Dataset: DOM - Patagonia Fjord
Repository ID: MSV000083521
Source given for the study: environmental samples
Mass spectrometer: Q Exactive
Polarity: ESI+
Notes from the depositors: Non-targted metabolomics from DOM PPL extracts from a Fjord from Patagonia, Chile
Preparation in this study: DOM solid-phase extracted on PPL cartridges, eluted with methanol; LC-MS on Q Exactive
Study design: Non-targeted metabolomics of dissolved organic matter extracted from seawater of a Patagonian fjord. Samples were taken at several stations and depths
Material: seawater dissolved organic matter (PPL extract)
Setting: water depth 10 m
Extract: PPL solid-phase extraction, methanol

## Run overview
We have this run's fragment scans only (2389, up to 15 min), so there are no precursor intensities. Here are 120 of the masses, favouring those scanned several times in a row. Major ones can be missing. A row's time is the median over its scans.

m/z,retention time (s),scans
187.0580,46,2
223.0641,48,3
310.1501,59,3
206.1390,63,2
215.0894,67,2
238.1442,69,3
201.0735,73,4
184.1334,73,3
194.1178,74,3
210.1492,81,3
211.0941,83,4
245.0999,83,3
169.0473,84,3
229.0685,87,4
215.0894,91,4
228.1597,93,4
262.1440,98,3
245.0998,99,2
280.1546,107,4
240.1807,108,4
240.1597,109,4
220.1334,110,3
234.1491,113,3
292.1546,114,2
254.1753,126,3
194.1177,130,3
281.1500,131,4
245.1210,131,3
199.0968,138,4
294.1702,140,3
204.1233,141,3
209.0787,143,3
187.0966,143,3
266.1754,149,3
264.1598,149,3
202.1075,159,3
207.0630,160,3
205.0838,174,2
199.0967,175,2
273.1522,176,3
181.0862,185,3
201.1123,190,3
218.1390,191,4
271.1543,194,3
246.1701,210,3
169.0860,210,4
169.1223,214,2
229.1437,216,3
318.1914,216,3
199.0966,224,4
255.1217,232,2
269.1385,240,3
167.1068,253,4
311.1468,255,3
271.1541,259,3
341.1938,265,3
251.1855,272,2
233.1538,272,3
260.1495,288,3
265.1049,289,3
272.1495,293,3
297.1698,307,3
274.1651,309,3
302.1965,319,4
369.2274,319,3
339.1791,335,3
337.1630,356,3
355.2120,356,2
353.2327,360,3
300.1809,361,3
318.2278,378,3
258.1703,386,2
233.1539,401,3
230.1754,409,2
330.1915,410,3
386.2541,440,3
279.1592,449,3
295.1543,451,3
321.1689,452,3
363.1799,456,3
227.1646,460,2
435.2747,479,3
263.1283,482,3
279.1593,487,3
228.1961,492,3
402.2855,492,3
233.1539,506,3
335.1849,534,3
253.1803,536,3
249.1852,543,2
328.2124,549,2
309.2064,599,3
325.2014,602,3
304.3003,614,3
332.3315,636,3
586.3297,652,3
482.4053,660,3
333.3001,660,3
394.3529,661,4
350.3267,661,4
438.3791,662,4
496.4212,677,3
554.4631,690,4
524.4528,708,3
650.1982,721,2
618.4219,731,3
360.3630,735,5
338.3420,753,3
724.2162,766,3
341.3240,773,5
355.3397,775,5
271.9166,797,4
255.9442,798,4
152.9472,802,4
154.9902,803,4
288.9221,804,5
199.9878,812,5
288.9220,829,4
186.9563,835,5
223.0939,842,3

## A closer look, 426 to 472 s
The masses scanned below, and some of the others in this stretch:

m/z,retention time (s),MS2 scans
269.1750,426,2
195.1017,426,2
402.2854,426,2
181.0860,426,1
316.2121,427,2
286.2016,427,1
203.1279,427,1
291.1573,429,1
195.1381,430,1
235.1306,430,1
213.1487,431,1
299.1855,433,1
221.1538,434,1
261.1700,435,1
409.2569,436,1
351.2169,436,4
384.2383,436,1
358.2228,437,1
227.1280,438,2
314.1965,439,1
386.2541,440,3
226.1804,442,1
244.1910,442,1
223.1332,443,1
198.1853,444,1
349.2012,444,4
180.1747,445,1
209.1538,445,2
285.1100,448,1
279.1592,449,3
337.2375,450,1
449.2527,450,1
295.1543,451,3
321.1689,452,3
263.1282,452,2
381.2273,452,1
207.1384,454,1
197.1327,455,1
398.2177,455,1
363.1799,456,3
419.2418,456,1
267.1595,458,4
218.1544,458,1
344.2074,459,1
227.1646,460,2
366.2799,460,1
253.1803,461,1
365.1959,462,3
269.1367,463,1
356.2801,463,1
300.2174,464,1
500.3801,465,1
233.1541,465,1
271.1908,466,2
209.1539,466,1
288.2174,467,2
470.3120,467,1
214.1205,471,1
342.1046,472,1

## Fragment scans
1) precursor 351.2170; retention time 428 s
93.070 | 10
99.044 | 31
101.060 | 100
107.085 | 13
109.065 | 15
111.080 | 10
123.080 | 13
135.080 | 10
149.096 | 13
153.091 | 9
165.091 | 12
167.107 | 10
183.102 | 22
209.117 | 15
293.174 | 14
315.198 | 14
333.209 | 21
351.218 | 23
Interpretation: Composition C20H31O5+; not identified further.
Peak formulas, by exact mass: 351.218 C20H31O5+ (precursor); 293.174 C17H25O4+ loss of C3H6O; 209.117 C12H17O3+; 183.102 C10H15O3+; 167.107 C10H15O2+; 165.091 C10H13O2+; 153.091 C9H13O2+; 111.080 C7H11O+; 109.065 C7H9O+; 107.085 C8H11+; 101.060 C5H9O2+; 99.044 C5H7O2+; 93.070 C7H9+

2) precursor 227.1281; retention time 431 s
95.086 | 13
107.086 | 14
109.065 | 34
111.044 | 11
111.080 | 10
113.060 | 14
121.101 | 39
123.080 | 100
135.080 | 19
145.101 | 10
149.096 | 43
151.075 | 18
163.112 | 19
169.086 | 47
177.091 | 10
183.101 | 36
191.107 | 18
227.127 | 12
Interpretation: Composition C12H19O4+; not identified further.
Peak formulas, by exact mass: 227.127 C12H19O4+ (precursor); 191.107 C12H15O2+ loss of 2 H2O; 183.101 C10H15O3+ loss of C2H4O; 177.091 C11H13O2+; 169.086 C9H13O3+ loss of C3H6O; 163.112 C11H15O+ loss of CH2O2 + H2O; 151.075 C9H11O2+ loss of C3H8O2; 145.101 C11H13+; 113.060 C6H9O2+; 111.080 C7H11O+; 111.044 C6H7O2+; 109.065 C7H9O+; 107.086 C8H11+; 95.086 C7H11+

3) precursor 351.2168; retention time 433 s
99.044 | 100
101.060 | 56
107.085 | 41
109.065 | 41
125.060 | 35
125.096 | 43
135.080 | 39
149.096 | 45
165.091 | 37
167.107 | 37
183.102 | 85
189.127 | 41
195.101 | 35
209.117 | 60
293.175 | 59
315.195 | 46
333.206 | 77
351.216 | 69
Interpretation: Composition C20H31O5+; not identified further.
Peak formulas, by exact mass: 351.216 C20H31O5+ (precursor); 333.206 C20H29O4+ loss of H2O; 315.195 C20H27O3+ loss of 2 H2O; 293.175 C17H25O4+ loss of C3H6O; 209.117 C12H17O3+; 195.101 C11H15O3+; 189.127 C13H17O+; 183.102 C10H15O3+; 167.107 C10H15O2+; 165.091 C10H13O2+; 125.060 C7H9O2+; 109.065 C7H9O+; 107.085 C8H11+; 101.060 C5H9O2+; 99.044 C5H7O2+

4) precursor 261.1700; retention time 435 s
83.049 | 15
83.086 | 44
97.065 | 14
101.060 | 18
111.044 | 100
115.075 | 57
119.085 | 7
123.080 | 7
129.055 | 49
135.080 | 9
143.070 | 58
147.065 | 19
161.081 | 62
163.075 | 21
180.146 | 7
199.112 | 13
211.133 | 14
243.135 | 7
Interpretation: Likely formula C13H24O5 ([M+H]+, ion C13H25O5+).
Candidates for C13H24O5 [M+H]+, with the chance of each: 6-O-(6-hydroxyhexyl) 1-O-methyl hexanedioate, COC(=O)CCCCC(=O)OCCCCCCO, p=0.10; other, p=0.90
Peak formulas, by exact mass: 211.133 C12H19O3+; 163.075 C10H11O2+; 161.081 C7H13O4+; 147.065 C6H11O4+; 143.070 C7H11O3+; 129.055 C6H9O3+; 119.085 C9H11+; 115.075 C6H11O2+; 111.044 C6H7O2+; 101.060 C5H9O2+; 97.065 C6H9O+; 83.086 C6H11+; 83.049 C5H7O+

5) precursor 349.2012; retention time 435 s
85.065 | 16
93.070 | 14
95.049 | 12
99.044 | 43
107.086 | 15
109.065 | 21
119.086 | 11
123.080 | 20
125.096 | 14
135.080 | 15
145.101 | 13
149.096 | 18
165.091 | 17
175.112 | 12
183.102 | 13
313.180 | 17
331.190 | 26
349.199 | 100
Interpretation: Composition C20H29O5+; not identified further.
Peak formulas, by exact mass: 349.199 C20H29O5+ (precursor); 331.190 C20H27O4+ loss of H2O; 313.180 C20H25O3+ loss of 2 H2O; 183.102 C10H15O3+; 175.112 C12H15O+; 165.091 C10H13O2+; 145.101 C11H13+; 119.086 C9H11+; 109.065 C7H9O+; 107.086 C8H11+; 99.044 C5H7O2+; 95.049 C6H7O+; 93.070 C7H9+; 85.065 C5H9O+

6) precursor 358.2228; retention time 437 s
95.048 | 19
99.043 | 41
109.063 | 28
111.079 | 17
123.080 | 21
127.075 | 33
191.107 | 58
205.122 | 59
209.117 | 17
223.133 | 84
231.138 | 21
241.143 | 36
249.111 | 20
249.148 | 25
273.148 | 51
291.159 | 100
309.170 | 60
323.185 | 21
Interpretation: Likely formula C18H28O6 ([M+NH4]+, ion C18H32NO6+).
Peak formulas, by exact mass: 323.185 C18H27O5+ loss of H2O + NH3; 309.170 C17H25O5+; 291.159 C17H23O4+; 273.148 C17H21O3+; 249.148 C15H21O3+; 241.143 C13H21O4+; 231.138 C15H19O2+; 223.133 C13H19O3+; 209.117 C12H17O3+; 191.107 C12H15O2+; 127.075 C7H11O2+

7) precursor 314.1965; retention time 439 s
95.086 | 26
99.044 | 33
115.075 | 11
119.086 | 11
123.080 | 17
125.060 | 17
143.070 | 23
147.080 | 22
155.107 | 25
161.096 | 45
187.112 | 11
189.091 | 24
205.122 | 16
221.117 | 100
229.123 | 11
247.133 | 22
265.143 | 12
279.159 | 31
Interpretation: Composition C16H28NO5+; not identified further.
Peak formulas, by exact mass: 279.159 C16H23O4+ loss of H2O + NH3; 265.143 C15H21O4+; 247.133 C15H19O3+; 229.123 C15H17O2+; 221.117 C13H17O3+; 205.122 C13H17O2+; 187.112 C13H15O+; 161.096 C11H13O+; 155.107 C9H15O2+; 147.080 C10H11O+; 143.070 C7H11O3+; 125.060 C7H9O2+; 119.086 C9H11+; 115.075 C6H11O2+; 99.044 C5H7O2+; 95.086 C7H11+

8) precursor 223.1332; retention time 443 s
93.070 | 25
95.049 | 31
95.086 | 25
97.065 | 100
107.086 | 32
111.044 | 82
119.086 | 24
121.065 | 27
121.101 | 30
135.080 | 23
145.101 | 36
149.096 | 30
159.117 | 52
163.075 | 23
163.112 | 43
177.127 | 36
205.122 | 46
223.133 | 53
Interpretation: Composition C13H19O3+; not identified further.
Peak formulas, by exact mass: 223.133 C13H19O3+ (precursor); 205.122 C13H17O2+ loss of H2O; 177.127 C12H17O+ loss of CH2O2; 163.112 C11H15O+ loss of C2H4O2; 163.075 C10H11O2+ loss of C3H8O; 159.117 C12H15+ loss of CH2O2 + H2O; 145.101 C11H13+ loss of C2H6O3; 121.065 C8H9O+; 119.086 C9H11+; 111.044 C6H7O2+; 107.086 C8H11+; 97.065 C6H9O+; 95.086 C7H11+; 95.049 C6H7O+; 93.070 C7H9+

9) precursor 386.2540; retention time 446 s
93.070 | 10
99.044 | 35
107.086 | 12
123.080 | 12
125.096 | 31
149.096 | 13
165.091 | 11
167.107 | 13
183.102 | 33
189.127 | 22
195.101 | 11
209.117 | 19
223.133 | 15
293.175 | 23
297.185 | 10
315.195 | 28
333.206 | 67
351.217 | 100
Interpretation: Ion formula probably C20H36NO6+.
Peak formulas, by exact mass: 351.217 C20H31O5+ loss of H2O + NH3; 333.206 C20H29O4+ loss of 2 H2O + NH3; 315.195 C20H27O3+; 297.185 C20H25O2+; 293.175 C17H25O4+; 223.133 C13H19O3+; 209.117 C12H17O3+; 195.101 C11H15O3+; 189.127 C13H17O+; 183.102 C10H15O3+; 167.107 C10H15O2+; 165.091 C10H13O2+; 107.086 C8H11+; 99.044 C5H7O2+; 93.070 C7H9+

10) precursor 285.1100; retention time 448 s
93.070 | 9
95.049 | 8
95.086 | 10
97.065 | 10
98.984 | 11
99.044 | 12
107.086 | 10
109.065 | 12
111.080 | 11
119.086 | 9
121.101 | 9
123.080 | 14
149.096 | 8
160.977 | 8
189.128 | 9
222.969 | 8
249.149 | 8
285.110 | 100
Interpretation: Ion formula probably C15H18NaO4+. This ion alone may not settle the call.
Peak formulas, by exact mass: 285.110 C15H18NaO4+ (precursor); 189.128 C13H17O+ loss of C2HNaO3; 119.086 C9H11+; 111.080 C7H11O+; 109.065 C7H9O+; 107.086 C8H11+; 99.044 C5H7O2+; 97.065 C6H9O+; 95.086 C7H11+; 95.049 C6H7O+; 93.070 C7H9+

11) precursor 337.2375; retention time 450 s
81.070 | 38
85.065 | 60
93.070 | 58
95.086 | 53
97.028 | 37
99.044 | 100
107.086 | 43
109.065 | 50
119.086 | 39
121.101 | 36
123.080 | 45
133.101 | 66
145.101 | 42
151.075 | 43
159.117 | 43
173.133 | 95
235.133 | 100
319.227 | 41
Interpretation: Composition C20H33O4+; not identified further.
Peak formulas, by exact mass: 319.227 C20H31O3+ loss of H2O; 235.133 C14H19O3+; 173.133 C13H17+; 159.117 C12H15+; 151.075 C9H11O2+; 145.101 C11H13+; 119.086 C9H11+; 109.065 C7H9O+; 107.086 C8H11+; 99.044 C5H7O2+; 97.028 C5H5O2+; 95.086 C7H11+; 93.070 C7H9+; 85.065 C5H9O+; 81.070 C6H9+

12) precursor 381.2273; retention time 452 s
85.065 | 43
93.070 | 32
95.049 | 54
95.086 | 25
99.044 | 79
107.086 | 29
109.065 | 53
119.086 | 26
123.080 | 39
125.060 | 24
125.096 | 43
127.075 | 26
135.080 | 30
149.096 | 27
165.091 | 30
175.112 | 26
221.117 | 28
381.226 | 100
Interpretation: Ion formula probably C21H33O6+.
Peak formulas, by exact mass: 381.226 C21H33O6+ (precursor); 221.117 C13H17O3+; 175.112 C12H15O+; 165.091 C10H13O2+; 127.075 C7H11O2+; 125.060 C7H9O2+; 119.086 C9H11+; 109.065 C7H9O+; 107.086 C8H11+; 99.044 C5H7O2+; 95.086 C7H11+; 95.049 C6H7O+; 93.070 C7H9+; 85.065 C5H9O+

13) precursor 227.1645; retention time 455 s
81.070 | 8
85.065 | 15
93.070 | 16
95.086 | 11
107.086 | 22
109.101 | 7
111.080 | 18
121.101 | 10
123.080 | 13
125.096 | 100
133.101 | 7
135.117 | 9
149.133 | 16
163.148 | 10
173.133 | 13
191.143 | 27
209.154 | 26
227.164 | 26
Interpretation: Composition C13H23O3+; not identified further.
Peak formulas, by exact mass: 227.164 C13H23O3+ (precursor); 209.154 C13H21O2+ loss of H2O; 191.143 C13H19O+ loss of 2 H2O; 173.133 C13H17+ loss of 3 H2O; 163.148 C12H19+ loss of CH2O2 + H2O; 149.133 C11H17+ loss of C2H6O3; 135.117 C10H15+ loss of C3H8O3; 111.080 C7H11O+; 109.101 C8H13+; 107.086 C8H11+; 95.086 C7H11+; 93.070 C7H9+; 85.065 C5H9O+; 81.070 C6H9+

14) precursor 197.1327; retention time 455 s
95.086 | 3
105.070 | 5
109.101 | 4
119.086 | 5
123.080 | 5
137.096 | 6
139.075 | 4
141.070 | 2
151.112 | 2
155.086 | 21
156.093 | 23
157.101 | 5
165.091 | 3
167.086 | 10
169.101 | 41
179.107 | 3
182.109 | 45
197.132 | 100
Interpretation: Composition C15H17+; not identified further.
Peak formulas, by exact mass: 197.132 C15H17+ (precursor); 182.109 C14H14+•; 169.101 C13H13+ loss of C2H4; 167.086 C13H11+ loss of C2H6; 157.101 C12H13+ loss of C3H4; 156.093 C12H12+•; 155.086 C12H11+ loss of C3H6; 141.070 C11H9+ loss of C4H8; 119.086 C9H11+ loss of C6H6; 109.101 C8H13+ loss of C7H4; 105.070 C8H9+ loss of C7H8; 95.086 C7H11+

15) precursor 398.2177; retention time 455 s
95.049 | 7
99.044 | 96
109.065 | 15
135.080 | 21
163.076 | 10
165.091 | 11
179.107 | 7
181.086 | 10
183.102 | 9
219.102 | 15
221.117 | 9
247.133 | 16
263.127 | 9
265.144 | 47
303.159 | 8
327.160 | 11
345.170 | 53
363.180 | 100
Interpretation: Likely formula C20H28O7 ([M+NH4]+, ion C20H32NO7+).
Peak formulas, by exact mass: 363.180 C20H27O6+ loss of H2O + NH3; 345.170 C20H25O5+ loss of 2 H2O + NH3; 327.160 C20H23O4+; 303.159 C18H23O4+; 265.144 C15H21O4+; 263.127 C15H19O4+; 247.133 C15H19O3+; 221.117 C13H17O3+; 219.102 C13H15O3+; 183.102 C10H15O3+; 181.086 C10H13O3+; 179.107 C11H15O2+; 165.091 C10H13O2+; 163.076 C10H11O2+; 109.065 C7H9O+; 99.044 C5H7O2+; 95.049 C6H7O+

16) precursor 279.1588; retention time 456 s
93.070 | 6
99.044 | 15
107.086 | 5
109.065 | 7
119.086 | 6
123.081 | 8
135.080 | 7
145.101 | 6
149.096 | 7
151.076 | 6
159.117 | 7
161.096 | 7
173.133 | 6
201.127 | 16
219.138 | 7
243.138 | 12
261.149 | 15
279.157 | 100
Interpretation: Level 3: related to the [M+H-H2O]+ ion of artemisinin, CC1CCC2C(C)C(=O)OC3OC4(C)CCC1C32OO4, with +CH2 (+14.0157 Da). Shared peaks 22, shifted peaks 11. Ion formula C16H23O4+. Treat the relationship as a lead only.
Peak formulas, by exact mass: 279.157 C16H23O4+ (precursor); 261.149 C16H21O3+ loss of H2O; 243.138 C16H19O2+ loss of 2 H2O; 219.138 C14H19O2+ loss of C2H4O2; 201.127 C14H17O+ loss of C2H6O3; 173.133 C13H17+; 161.096 C11H13O+; 159.117 C12H15+; 151.076 C9H11O2+; 145.101 C11H13+; 119.086 C9H11+; 109.065 C7H9O+; 107.086 C8H11+; 99.044 C5H7O2+; 93.070 C7H9+

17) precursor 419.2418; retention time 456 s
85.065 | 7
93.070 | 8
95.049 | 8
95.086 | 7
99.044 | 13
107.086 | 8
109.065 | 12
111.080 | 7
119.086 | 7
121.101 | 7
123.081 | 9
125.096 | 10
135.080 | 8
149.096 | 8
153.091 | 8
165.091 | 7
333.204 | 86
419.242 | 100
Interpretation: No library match. Formula: undetermined. By mass alone: 153.091 C9H13O2+, 119.086 C9H11+, 111.080 C7H11O+, 109.065 C7H9O+, 107.086 C8H11+, 99.044 C5H7O2+, 95.086 C7H11+, 95.049 C6H7O+, 93.070 C7H9+, 85.065 C5H9O+.

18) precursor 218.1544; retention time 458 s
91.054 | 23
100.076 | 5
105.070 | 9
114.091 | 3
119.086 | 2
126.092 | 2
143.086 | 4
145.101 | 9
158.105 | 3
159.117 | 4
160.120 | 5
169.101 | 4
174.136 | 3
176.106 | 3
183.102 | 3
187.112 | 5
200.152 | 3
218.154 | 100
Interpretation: Composition C14H20NO+; not identified further.
Peak formulas, by exact mass: 218.154 C14H20NO+ (precursor); 187.112 C13H15O+ loss of CH5N; 169.101 C13H13+; 159.117 C12H15+ loss of C2H5NO; 145.101 C11H13+ loss of C3H7NO; 143.086 C11H11+ loss of C3H9NO; 126.092 C7H12NO+ loss of C7H8; 119.086 C9H11+ loss of C5H9NO; 114.091 C6H12NO+; 105.070 C8H9+; 100.076 C5H10NO+; 91.054 C7H7+

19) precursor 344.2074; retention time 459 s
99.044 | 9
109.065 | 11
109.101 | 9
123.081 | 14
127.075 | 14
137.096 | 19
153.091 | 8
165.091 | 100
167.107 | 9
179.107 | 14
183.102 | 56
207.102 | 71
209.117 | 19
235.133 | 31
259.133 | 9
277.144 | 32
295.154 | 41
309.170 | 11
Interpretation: Likely formula C17H26O6 ([M+NH4]+, ion C17H30NO6+).
Peak formulas, by exact mass: 309.170 C17H25O5+ loss of H2O + NH3; 295.154 C16H23O5+; 277.144 C16H21O4+; 259.133 C16H19O3+; 235.133 C14H19O3+; 209.117 C12H17O3+; 183.102 C10H15O3+; 179.107 C11H15O2+; 167.107 C10H15O2+; 165.091 C10H13O2+; 153.091 C9H13O2+; 137.096 C9H13O+; 127.075 C7H11O2+; 109.101 C8H13+; 109.065 C7H9O+; 99.044 C5H7O2+

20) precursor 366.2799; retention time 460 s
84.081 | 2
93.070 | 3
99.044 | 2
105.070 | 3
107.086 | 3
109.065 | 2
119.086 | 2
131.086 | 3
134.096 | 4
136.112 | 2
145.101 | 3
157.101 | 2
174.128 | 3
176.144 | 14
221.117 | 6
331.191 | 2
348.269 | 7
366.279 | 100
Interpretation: Ion formula probably C25H36NO+.
Peak formulas, by exact mass: 366.279 C25H36NO+ (precursor); 348.269 C25H34N+ loss of H2O; 176.144 C12H18N+; 174.128 C12H16N+; 157.101 C12H13+; 145.101 C11H13+; 136.112 C9H14N+; 134.096 C9H12N+; 131.086 C10H11+; 119.086 C9H11+; 109.065 C7H9O+; 107.086 C8H11+; 105.070 C8H9+; 93.070 C7H9+; 84.081 C5H10N+

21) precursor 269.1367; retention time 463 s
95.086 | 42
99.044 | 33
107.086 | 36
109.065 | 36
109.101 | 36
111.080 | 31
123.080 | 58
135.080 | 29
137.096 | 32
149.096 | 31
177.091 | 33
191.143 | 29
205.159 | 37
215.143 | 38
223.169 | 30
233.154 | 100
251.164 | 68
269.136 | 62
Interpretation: Ion formula probably C12H22NaO5+. This ion alone may not settle the call.
Peak formulas, by exact mass: 269.136 C12H22NaO5+ (precursor); 177.091 C11H13O2+; 137.096 C9H13O+; 111.080 C7H11O+; 109.101 C8H13+; 109.065 C7H9O+; 107.086 C8H11+; 99.044 C5H7O2+; 95.086 C7H11+

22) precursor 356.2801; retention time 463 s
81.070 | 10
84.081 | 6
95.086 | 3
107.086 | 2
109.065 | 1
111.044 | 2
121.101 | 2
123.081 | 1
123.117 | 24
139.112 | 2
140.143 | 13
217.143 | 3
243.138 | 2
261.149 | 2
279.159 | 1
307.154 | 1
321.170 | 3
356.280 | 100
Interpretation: Likely formula C20H37NO4 ([M+H]+, ion C20H38NO4+). Likely class: Fatty Acyls.
Peak formulas, by exact mass: 356.280 C20H38NO4+ (precursor); 217.143 C11H21O4+; 140.143 C9H18N+; 139.112 C9H15O+; 123.117 C9H15+; 111.044 C6H7O2+; 109.065 C7H9O+; 107.086 C8H11+; 95.086 C7H11+; 84.081 C5H10N+; 81.070 C6H9+

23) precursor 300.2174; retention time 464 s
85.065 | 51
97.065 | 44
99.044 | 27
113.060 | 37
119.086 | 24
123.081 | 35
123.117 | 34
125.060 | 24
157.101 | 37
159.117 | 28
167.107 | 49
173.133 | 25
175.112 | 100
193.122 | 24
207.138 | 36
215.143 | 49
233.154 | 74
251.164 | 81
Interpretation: Ion formula probably C16H30NO4+.
Peak formulas, by exact mass: 251.164 C15H23O3+; 233.154 C15H21O2+; 215.143 C15H19O+; 207.138 C13H19O2+; 173.133 C13H17+; 167.107 C10H15O2+; 159.117 C12H15+; 157.101 C12H13+; 125.060 C7H9O2+; 123.117 C9H15+; 119.086 C9H11+; 113.060 C6H9O2+; 99.044 C5H7O2+; 97.065 C6H9O+; 85.065 C5H9O+

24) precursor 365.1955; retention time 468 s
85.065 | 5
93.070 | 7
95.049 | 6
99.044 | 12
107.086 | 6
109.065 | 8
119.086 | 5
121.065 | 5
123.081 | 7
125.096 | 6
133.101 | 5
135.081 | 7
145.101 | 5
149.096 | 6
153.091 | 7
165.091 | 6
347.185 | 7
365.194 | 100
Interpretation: Composition C20H29O6+; not identified further.
Peak formulas, by exact mass: 365.194 C20H29O6+ (precursor); 347.185 C20H27O5+ loss of H2O; 165.091 C10H13O2+; 153.091 C9H13O2+; 145.101 C11H13+; 121.065 C8H9O+; 119.086 C9H11+; 109.065 C7H9O+; 107.086 C8H11+; 99.044 C5H7O2+; 95.049 C6H7O+; 93.070 C7H9+; 85.065 C5H9O+

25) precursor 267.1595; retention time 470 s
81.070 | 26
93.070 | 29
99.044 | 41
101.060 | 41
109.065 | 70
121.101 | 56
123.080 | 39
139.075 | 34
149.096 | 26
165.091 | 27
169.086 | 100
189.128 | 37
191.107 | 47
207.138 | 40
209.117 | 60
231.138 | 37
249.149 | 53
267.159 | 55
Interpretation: Composition C15H23O4+; not identified further.
Peak formulas, by exact mass: 267.159 C15H23O4+ (precursor); 249.149 C15H21O3+ loss of H2O; 231.138 C15H19O2+ loss of 2 H2O; 209.117 C12H17O3+ loss of C3H6O; 207.138 C13H19O2+ loss of C2H4O2; 191.107 C12H15O2+ loss of C3H8O2; 189.128 C13H17O+ loss of C2H6O3; 169.086 C9H13O3+ loss of C6H10O; 165.091 C10H13O2+; 139.075 C8H11O2+; 109.065 C7H9O+; 101.060 C5H9O2+; 99.044 C5H7O2+; 93.070 C7H9+; 81.070 C6H9+

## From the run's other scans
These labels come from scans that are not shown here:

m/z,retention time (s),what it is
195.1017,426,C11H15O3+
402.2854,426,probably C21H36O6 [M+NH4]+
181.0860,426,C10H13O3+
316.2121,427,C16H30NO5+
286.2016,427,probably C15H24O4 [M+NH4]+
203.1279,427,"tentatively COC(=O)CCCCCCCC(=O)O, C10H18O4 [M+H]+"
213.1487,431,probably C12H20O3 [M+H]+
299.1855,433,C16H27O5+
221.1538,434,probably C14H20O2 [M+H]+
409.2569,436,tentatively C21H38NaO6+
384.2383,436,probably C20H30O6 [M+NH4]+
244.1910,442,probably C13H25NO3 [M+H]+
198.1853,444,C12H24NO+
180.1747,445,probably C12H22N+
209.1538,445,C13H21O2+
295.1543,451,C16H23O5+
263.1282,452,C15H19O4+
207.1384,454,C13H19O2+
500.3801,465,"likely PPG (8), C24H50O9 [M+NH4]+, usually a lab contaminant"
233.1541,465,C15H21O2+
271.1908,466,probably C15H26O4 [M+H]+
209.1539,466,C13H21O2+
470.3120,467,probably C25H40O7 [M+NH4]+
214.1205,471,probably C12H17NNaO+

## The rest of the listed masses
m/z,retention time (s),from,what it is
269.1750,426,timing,probably [M+H]+ of the molecule that gives 286.2016 (C15H24O4)
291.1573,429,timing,probably [M+Na]+ of the molecule that gives 286.2016 (C15H24O4)
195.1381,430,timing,probably [M+H-H2O]+ of the molecule that gives 213.1487 (C12H20O3)
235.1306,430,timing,probably [M+Na]+ of the molecule that gives 213.1487 (C12H20O3)
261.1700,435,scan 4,probably C13H24O5 [M+H]+
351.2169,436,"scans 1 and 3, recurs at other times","C20H31O5+ (perhaps background, or a peak's tail)"
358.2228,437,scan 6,probably C18H28O6 [M+NH4]+
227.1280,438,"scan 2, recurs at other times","C12H19O4+ (perhaps background, or a peak's tail)"
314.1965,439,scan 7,C16H28NO5+
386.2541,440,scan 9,tentatively C20H36NO6+
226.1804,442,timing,probably [M+H-H2O]+ of the molecule that gives 244.1910 (C13H25NO3)
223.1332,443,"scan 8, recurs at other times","C13H19O3+ (perhaps background, or a peak's tail)"
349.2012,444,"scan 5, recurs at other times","C20H29O5+ (perhaps background, or a peak's tail)"
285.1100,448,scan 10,tentatively C15H18NaO4+
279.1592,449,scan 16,C16H23O4+
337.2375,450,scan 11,C20H33O4+
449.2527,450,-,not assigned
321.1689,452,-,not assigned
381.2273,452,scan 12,tentatively C21H33O6+
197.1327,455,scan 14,C15H17+
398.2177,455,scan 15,probably C20H28O7 [M+NH4]+
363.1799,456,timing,probably [M+H-H2O]+ of the molecule that gives 398.2177 (C20H28O7)
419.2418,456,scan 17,not assigned
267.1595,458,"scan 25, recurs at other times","C15H23O4+ (perhaps background, or a peak's tail)"
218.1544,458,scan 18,C14H20NO+
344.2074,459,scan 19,probably C17H26O6 [M+NH4]+
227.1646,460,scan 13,C13H23O3+
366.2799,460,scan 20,tentatively C25H36NO+
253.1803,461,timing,probably [M+H-H2O]+ of the molecule that gives 271.1908 (C15H26O4)
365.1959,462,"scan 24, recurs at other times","C20H29O6+ (perhaps background, or a peak's tail)"
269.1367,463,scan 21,tentatively C12H22NaO5+
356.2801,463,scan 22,probably C20H37NO4 [M+H]+
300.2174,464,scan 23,tentatively C16H30NO4+
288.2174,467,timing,probably [M+NH4]+ of the molecule that gives 271.1908 (C15H26O4)
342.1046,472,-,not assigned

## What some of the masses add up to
- At 427 s, 3 masses probably come from one molecule, C15H24O4: 286.2016 [M+NH4]+, 269.1750 [M+H]+ and 291.1573 [M+Na]+.
- At 431 s, 3 masses probably come from one molecule, C12H20O3: 213.1487 [M+H]+, 235.1306 [M+Na]+ and 195.1381 [M+H-H2O]+.
- At 442 s, 2 masses probably come from one molecule, C13H25NO3: 244.1910 [M+H]+ and 226.1804 [M+H-H2O]+.
- At 455 s, 2 masses probably come from one molecule, C20H28O7: 398.2177 [M+NH4]+ and 363.1799 [M+H-H2O]+.
- At 466 s, 3 masses probably come from one molecule, C15H26O4: 271.1908 [M+H]+, 288.2174 [M+NH4]+ and 253.1803 [M+H-H2O]+.